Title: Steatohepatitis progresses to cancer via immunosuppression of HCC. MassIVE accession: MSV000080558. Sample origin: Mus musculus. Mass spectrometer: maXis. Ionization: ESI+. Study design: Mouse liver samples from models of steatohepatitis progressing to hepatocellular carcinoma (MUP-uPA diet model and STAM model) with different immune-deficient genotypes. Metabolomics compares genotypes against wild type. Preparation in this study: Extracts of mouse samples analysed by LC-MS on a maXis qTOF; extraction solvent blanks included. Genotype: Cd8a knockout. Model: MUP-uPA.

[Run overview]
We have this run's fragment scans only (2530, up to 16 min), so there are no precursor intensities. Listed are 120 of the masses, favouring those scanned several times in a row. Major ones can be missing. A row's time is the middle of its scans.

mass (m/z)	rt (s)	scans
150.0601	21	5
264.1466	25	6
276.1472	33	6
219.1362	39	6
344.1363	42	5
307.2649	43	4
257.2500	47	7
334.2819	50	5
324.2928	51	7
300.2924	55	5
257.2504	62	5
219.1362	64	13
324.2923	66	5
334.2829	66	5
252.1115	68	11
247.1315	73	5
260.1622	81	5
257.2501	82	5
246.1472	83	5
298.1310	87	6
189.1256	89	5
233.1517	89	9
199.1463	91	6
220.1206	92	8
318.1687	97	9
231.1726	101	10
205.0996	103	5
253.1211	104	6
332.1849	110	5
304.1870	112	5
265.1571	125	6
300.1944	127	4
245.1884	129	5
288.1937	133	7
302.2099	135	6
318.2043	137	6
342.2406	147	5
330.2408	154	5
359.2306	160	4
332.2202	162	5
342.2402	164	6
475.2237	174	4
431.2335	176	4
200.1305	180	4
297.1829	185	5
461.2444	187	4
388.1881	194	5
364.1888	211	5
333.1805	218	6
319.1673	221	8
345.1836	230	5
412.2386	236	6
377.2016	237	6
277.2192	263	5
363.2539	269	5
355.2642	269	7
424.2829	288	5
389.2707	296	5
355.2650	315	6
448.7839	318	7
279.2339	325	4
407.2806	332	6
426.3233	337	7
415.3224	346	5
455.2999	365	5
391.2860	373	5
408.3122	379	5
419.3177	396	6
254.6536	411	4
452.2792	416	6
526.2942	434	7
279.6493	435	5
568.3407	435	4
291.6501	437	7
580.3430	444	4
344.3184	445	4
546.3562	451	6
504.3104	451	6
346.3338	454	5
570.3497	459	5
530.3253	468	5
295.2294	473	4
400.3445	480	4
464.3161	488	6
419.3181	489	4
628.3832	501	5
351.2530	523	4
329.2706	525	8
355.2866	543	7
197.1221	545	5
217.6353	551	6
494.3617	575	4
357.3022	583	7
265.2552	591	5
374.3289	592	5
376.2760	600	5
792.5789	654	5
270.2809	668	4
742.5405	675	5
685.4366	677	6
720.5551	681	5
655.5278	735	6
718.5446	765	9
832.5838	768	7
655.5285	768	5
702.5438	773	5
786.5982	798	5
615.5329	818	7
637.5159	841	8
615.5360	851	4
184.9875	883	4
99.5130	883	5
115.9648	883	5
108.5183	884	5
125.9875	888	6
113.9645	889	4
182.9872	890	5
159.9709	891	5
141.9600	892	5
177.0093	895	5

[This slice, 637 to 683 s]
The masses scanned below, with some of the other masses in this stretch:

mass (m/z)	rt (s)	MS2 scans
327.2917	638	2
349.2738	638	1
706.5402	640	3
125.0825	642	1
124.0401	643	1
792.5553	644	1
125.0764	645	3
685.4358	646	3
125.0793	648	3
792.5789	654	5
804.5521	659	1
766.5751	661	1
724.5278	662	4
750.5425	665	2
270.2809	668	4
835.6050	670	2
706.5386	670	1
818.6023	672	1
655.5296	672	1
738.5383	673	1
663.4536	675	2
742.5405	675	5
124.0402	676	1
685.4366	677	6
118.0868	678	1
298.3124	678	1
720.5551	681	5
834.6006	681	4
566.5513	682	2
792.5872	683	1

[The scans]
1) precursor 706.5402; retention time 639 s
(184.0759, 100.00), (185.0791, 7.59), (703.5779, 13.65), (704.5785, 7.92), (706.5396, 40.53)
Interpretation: [M+H]+ of PC 30:0, C38H76NO8P (rule-based lipid annotation).

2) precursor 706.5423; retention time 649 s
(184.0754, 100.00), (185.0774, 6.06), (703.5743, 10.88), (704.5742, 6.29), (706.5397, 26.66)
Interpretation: Lipid: PC 30:0 (C38H76NO8P, [M+H]+).

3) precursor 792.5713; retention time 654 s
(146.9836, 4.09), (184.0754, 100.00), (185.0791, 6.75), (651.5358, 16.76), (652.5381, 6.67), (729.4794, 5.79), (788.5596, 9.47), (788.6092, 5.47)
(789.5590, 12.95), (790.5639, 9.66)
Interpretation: Best ion formula, uncertain: C42H83NO10P+. Confidence 0.54.
Annotated peaks:
- 146.9836 C4H4O4P+
- 651.5358 C36H76O7P+

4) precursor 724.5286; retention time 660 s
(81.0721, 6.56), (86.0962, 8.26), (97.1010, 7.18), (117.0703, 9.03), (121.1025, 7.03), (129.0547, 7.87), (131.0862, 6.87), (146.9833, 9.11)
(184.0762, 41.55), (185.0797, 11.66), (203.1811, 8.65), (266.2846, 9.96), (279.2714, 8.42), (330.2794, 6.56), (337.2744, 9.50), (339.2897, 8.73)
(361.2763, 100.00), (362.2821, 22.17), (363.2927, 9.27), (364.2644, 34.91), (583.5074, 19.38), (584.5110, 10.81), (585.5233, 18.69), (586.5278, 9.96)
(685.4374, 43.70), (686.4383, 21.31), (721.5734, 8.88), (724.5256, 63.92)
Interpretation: The ion is C41H75NO7P+. Confidence 0.98. Likely class: Glycerophospholipids.
Annotated peaks:
- 81.0721 C6H9+
- 86.0962 C5H12N+
- 97.1010 C7H13+
- 117.0703 C9H9+
- 121.1025 C9H13+
- 129.0547 C6H9O3+
- 131.0862 C10H11+
- 146.9833 C4H4O4P+
- 203.1811 C15H23+
- 266.2846 C18H36N+
- 279.2714 C19H35O+
- 330.2794 C22H36NO+
- 337.2744 C21H37O3+
- 339.2897 C21H39O3+
- 361.2763 C23H37O3+
- 363.2927 C23H39O3+
- 724.5256 precursor

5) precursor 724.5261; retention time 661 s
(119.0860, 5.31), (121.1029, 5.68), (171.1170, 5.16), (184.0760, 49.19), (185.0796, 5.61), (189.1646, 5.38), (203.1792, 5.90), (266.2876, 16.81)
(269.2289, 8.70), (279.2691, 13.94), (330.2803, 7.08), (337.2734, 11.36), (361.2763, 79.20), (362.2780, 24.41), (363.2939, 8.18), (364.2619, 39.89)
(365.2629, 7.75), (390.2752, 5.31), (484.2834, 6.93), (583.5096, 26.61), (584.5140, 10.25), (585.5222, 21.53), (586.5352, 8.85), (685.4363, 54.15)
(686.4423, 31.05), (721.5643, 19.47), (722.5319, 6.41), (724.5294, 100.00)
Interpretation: The ion is C41H75NO7P+. Confidence 0.97.
Annotated peaks:
- 119.0860 C9H11+
- 121.1029 C9H13+
- 171.1170 C13H15+
- 189.1646 C14H21+
- 203.1792 C15H23+
- 266.2876 C18H36N+
- 269.2289 C20H29+
- 279.2691 C19H35O+
- 330.2803 C22H36NO+
- 337.2734 C21H37O3+
- 361.2763 C23H37O3+
- 390.2752 C20H41NO4P+
- 484.2834 C25H43NO6P+
- 583.5096 C39H67O3+
- 724.5294 precursor

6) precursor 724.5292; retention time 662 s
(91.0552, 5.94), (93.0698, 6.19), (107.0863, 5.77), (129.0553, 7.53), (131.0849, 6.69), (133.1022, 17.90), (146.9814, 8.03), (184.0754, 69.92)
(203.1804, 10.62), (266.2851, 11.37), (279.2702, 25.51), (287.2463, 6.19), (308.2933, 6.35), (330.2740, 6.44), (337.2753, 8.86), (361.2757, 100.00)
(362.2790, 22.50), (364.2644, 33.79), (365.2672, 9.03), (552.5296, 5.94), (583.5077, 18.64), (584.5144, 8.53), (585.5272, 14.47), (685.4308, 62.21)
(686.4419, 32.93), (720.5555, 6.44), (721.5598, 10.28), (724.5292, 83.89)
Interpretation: The ion is C41H75NO7P+. Confidence 0.99. Likely class: Glycerophospholipids.
Annotated peaks:
- 91.0552 C7H7+
- 93.0698 C7H9+
- 107.0863 C8H11+
- 129.0553 C6H9O3+
- 131.0849 C10H11+
- 133.1022 C10H13+
- 203.1804 C15H23+
- 266.2851 C18H36N+
- 279.2702 C19H35O+
- 308.2933 C20H38NO+
- 337.2753 C21H37O3+
- 361.2757 C23H37O3+
- 583.5077 C39H67O3+
- 584.5144 C35H71NO3P+
- 585.5272 C39H69O3+
- 724.5292 precursor

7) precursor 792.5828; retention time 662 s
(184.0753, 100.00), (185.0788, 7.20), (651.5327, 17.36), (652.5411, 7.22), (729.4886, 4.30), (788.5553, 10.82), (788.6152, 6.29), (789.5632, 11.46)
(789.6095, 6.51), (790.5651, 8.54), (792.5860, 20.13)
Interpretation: Probably PC O-38:6, C46H82NO7P, as [M+H]+. Confidence 0.81.

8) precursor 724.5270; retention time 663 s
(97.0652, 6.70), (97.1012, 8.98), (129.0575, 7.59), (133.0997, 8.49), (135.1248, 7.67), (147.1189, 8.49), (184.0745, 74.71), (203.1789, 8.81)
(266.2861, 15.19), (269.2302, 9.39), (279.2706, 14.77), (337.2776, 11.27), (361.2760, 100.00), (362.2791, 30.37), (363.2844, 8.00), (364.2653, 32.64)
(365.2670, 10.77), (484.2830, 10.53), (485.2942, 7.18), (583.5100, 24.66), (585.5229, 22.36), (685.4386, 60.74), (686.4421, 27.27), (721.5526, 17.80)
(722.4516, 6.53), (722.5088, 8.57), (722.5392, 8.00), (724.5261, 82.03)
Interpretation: The ion is C41H75NO7P+. Confidence 0.98.
Annotated peaks:
- 97.0652 C6H9O+
- 97.1012 C7H13+
- 147.1189 C11H15+
- 203.1789 C15H23+
- 266.2861 C18H36N+
- 269.2302 C20H29+
- 279.2706 C19H35O+
- 337.2776 C21H37O3+
- 361.2760 C23H37O3+
- 484.2830 C25H43NO6P+
- 583.5100 C39H67O3+
- 724.5261 precursor

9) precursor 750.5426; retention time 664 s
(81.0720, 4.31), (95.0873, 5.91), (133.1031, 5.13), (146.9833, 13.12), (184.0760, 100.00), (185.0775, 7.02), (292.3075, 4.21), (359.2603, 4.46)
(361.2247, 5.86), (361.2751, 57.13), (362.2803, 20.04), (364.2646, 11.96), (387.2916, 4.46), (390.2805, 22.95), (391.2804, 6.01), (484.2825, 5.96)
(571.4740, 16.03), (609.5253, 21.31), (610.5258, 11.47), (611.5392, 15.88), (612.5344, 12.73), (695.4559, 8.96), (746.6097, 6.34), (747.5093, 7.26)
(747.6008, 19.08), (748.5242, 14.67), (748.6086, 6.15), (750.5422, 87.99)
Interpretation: The ion is C43H77NO7P+. Confidence 1.00.
Annotated peaks:
- 81.0720 C6H9+
- 95.0873 C7H11+
- 133.1031 C10H13+
- 146.9833 C4H4O4P+
- 359.2603 C23H35O3+
- 361.2751 C23H37O3+
- 387.2916 C25H39O3+
- 484.2825 C25H43NO6P+
- 571.4740 C37H63O4+
- 750.5422 precursor

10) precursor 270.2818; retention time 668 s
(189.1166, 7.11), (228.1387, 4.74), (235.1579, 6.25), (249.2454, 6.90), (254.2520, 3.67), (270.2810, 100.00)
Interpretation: Best ion formula, uncertain: C17H36NO+. This scan alone may not settle the call.

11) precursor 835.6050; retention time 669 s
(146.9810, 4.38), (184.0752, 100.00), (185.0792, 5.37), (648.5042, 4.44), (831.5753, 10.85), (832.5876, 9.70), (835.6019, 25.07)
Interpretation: A weak lead: PC 40:6, C48H84NO8P, [M+H]+. What was isolated is the M+1 isotope of that ion. Confidence 0.69.

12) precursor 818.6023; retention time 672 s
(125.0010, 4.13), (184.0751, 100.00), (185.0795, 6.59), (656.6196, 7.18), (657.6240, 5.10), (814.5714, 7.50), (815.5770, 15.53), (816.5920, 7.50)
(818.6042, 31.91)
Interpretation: C48H85NO7P+; most likely C48H84NO7P as [M+H]+. No structure assigned. Confidence 0.74. Likely class: Glycerophospholipids.
Annotated peaks:
- 125.0010 C2H6O4P+
- 657.6240 C44H81O3+
- 818.6042 precursor

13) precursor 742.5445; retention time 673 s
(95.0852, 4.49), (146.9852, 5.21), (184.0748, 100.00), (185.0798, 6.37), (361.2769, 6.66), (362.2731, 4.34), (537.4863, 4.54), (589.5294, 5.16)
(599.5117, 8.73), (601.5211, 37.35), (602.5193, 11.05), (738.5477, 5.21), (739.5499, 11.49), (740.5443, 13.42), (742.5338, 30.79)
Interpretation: The ion is C41H77NO8P+. Confidence 0.99.
Annotated peaks:
- 95.0852 C7H11+
- 146.9852 C4H4O4P+
- 361.2769 C23H37O3+
- 362.2731 C22H36NO3+
- 599.5117 C39H67O4+
- 601.5211 C39H69O4+
- 602.5193 C38H68NO4+
- 742.5338 precursor

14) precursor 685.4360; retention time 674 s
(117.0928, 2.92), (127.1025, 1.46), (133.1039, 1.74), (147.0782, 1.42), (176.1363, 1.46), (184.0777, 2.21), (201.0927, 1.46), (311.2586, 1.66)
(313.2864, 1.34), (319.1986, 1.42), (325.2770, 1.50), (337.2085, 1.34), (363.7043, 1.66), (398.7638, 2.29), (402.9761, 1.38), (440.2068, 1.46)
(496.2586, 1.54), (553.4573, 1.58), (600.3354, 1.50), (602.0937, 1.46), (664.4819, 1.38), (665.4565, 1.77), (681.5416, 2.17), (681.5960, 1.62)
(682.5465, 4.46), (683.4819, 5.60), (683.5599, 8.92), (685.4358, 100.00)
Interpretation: The ion is C42H63NaO4P+. Another ion of the same compound would help confirm this.

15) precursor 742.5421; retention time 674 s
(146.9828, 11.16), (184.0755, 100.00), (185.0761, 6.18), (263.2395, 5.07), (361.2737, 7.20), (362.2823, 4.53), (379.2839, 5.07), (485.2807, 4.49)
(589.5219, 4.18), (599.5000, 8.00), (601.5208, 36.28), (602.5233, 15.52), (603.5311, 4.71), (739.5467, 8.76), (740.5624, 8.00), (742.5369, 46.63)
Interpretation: The ion is C41H77NO8P+. Confidence 0.99.
Annotated peaks:
- 263.2395 C18H31O+
- 361.2737 C23H37O3+
- 379.2839 C23H39O4+
- 589.5219 C38H69O4+
- 601.5208 C39H69O4+
- 742.5369 precursor

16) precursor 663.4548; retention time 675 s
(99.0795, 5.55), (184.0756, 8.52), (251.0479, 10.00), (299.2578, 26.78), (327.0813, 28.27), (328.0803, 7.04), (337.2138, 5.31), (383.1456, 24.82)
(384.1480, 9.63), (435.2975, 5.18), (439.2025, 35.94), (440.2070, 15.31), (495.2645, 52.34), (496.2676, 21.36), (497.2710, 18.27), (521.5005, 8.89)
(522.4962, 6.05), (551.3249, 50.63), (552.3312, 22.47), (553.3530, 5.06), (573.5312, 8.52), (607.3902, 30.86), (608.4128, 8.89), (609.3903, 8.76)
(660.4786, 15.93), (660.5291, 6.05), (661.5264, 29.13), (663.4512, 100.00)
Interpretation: Tentatively Tris(2,4-di-tert-butylphenyl)phosphate, CC(C)(C)c1ccc(OP(=O)(Oc2ccc(C(C)(C)C)cc2C(C)(C)C)Oc2ccc(C(C)(C)C)cc2C(C)(C)C)c(C(C)(C)C)c1 or a related isomer (C42H63O4P, [M+H]+). Confidence 0.58.
Structure candidates for C42H63O4P [M+H]+, most likely first:
- Tris(2,4-di-tert-butylphenyl)phosphate, CC(C)(C)c1ccc(OP(=O)(Oc2ccc(C(C)(C)C)cc2C(C)(C)C)Oc2ccc(C(C)(C)C)cc2C(C)(C)C)c(C(C)(C)C)c1 (43%)
- tris(2,6-ditert-butylphenyl) phosphate, CC(C)(C)c1cccc(C(C)(C)C)c1OP(=O)(Oc1c(C(C)(C)C)cccc1C(C)(C)C)Oc1c(C(C)(C)C)cccc1C(C)(C)C (4%)
- not listed (53%)
Annotated peaks:
- 99.0795 C6H11O+
- 383.1456 C22H24O4P+
- 439.2025 C26H32O4P+
- 495.2645 C30H40O4P+
- 551.3249 C34H48O4P+
- 553.3530 C34H50O4P+
- 607.3902 C38H56O4P+
- 663.4512 precursor

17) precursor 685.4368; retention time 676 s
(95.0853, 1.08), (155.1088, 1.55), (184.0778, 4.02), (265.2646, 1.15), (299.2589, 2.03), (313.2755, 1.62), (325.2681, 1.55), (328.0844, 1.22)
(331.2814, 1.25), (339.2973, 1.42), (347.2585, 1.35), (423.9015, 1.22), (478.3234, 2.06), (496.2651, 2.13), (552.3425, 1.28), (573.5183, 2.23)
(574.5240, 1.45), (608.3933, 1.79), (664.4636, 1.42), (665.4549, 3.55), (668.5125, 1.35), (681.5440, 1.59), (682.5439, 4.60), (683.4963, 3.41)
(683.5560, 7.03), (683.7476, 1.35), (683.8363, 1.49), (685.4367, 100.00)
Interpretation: Comes out with scan 16, and together they fit one molecule, C42H63O4P, as [M+H]+ there and [M+Na]+ here. So this ion is probably C42H63NaO4P+.

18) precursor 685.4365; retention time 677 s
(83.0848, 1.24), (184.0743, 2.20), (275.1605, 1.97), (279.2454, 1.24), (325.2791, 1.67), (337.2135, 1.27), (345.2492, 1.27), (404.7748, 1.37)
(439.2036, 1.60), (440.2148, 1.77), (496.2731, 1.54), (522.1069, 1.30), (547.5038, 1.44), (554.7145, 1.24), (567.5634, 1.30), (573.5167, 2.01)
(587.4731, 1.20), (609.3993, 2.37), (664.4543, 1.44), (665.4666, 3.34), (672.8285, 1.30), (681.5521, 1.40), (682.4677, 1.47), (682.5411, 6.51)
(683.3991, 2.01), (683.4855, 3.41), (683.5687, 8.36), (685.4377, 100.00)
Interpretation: Comes out with scan 16, and together they fit one molecule, C42H63O4P, as [M+H]+ there and [M+Na]+ here. The ion is then C42H63NaO4P+.

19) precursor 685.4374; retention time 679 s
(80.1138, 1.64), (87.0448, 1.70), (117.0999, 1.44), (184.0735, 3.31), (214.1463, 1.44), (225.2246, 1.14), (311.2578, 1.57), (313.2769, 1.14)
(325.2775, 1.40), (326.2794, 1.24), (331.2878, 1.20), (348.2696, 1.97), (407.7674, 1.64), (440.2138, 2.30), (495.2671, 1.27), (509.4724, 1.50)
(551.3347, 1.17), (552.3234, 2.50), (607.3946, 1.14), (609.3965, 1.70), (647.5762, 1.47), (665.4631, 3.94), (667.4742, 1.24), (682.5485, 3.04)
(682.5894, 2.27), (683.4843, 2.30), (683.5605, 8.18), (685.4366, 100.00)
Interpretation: Comes out with scan 16, and together they fit one molecule, C42H63O4P, as [M+H]+ there and [M+Na]+ here. From this scan alone: Losses from the precursor: C6H6 to 607.3946. By mass alone: 87.0448 C4H7O2+. Formula: undetermined. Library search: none.

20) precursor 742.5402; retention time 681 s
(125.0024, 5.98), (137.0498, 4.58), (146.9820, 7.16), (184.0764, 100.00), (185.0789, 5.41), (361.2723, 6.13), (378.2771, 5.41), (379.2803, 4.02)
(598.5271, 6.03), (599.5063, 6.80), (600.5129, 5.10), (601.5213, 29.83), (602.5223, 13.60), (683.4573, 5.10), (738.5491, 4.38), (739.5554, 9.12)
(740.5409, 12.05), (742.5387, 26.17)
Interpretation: The ion is C41H77NO8P+. Confidence 0.98.
Annotated peaks:
- 361.2723 C23H37O3+
- 599.5063 C39H67O4+
- 600.5129 C35H71NO4P+
- 601.5213 C39H69O4+
- 742.5387 precursor

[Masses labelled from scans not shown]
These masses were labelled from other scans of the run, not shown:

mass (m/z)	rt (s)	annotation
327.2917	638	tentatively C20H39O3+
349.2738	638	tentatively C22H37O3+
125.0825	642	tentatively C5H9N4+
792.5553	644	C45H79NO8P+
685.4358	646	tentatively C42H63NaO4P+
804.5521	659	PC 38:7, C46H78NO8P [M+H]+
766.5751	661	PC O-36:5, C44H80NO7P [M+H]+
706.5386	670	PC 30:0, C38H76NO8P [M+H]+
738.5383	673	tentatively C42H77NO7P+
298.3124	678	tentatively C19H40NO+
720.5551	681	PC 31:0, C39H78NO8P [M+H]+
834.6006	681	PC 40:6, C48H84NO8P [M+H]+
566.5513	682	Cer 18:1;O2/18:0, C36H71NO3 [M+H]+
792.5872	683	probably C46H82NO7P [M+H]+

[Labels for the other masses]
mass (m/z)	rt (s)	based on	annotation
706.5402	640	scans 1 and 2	PC 30:0, C38H76NO8P [M+H]+
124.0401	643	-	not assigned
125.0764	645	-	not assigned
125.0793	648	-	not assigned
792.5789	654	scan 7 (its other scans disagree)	likely PC O-38:6, C46H82NO7P [M+H]+
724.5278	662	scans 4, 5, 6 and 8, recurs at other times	C41H75NO7P+ (perhaps background, or a peak's tail)
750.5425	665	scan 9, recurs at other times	C43H77NO7P+ (perhaps background, or a peak's tail)
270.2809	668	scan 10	tentatively C17H36NO+
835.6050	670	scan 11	perhaps an isotope peak of C48H85NO8P+
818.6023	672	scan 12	probably C48H84NO7P [M+H]+
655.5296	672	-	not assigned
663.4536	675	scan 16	tentatively Tris(2,4-di-tert-butylphenyl)phosphate or an isomer, C42H63O4P [M+H]+, usually a lab contaminant
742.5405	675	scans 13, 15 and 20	C41H77NO8P+
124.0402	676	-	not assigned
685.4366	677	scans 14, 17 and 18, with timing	probably [M+Na]+ of the molecule that gives 663.4536 (tentatively Tris(2,4-di-tert-butylphenyl)phosphate or an isomer), usually a lab contaminant
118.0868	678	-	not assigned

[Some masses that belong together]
- At 675 s, 2 masses probably come from one molecule, tentatively Tris(2,4-di-tert-butylphenyl)phosphate or an isomer (C42H63O4P), usually a lab contaminant: 663.4536 [M+H]+ and 685.4366 [M+Na]+.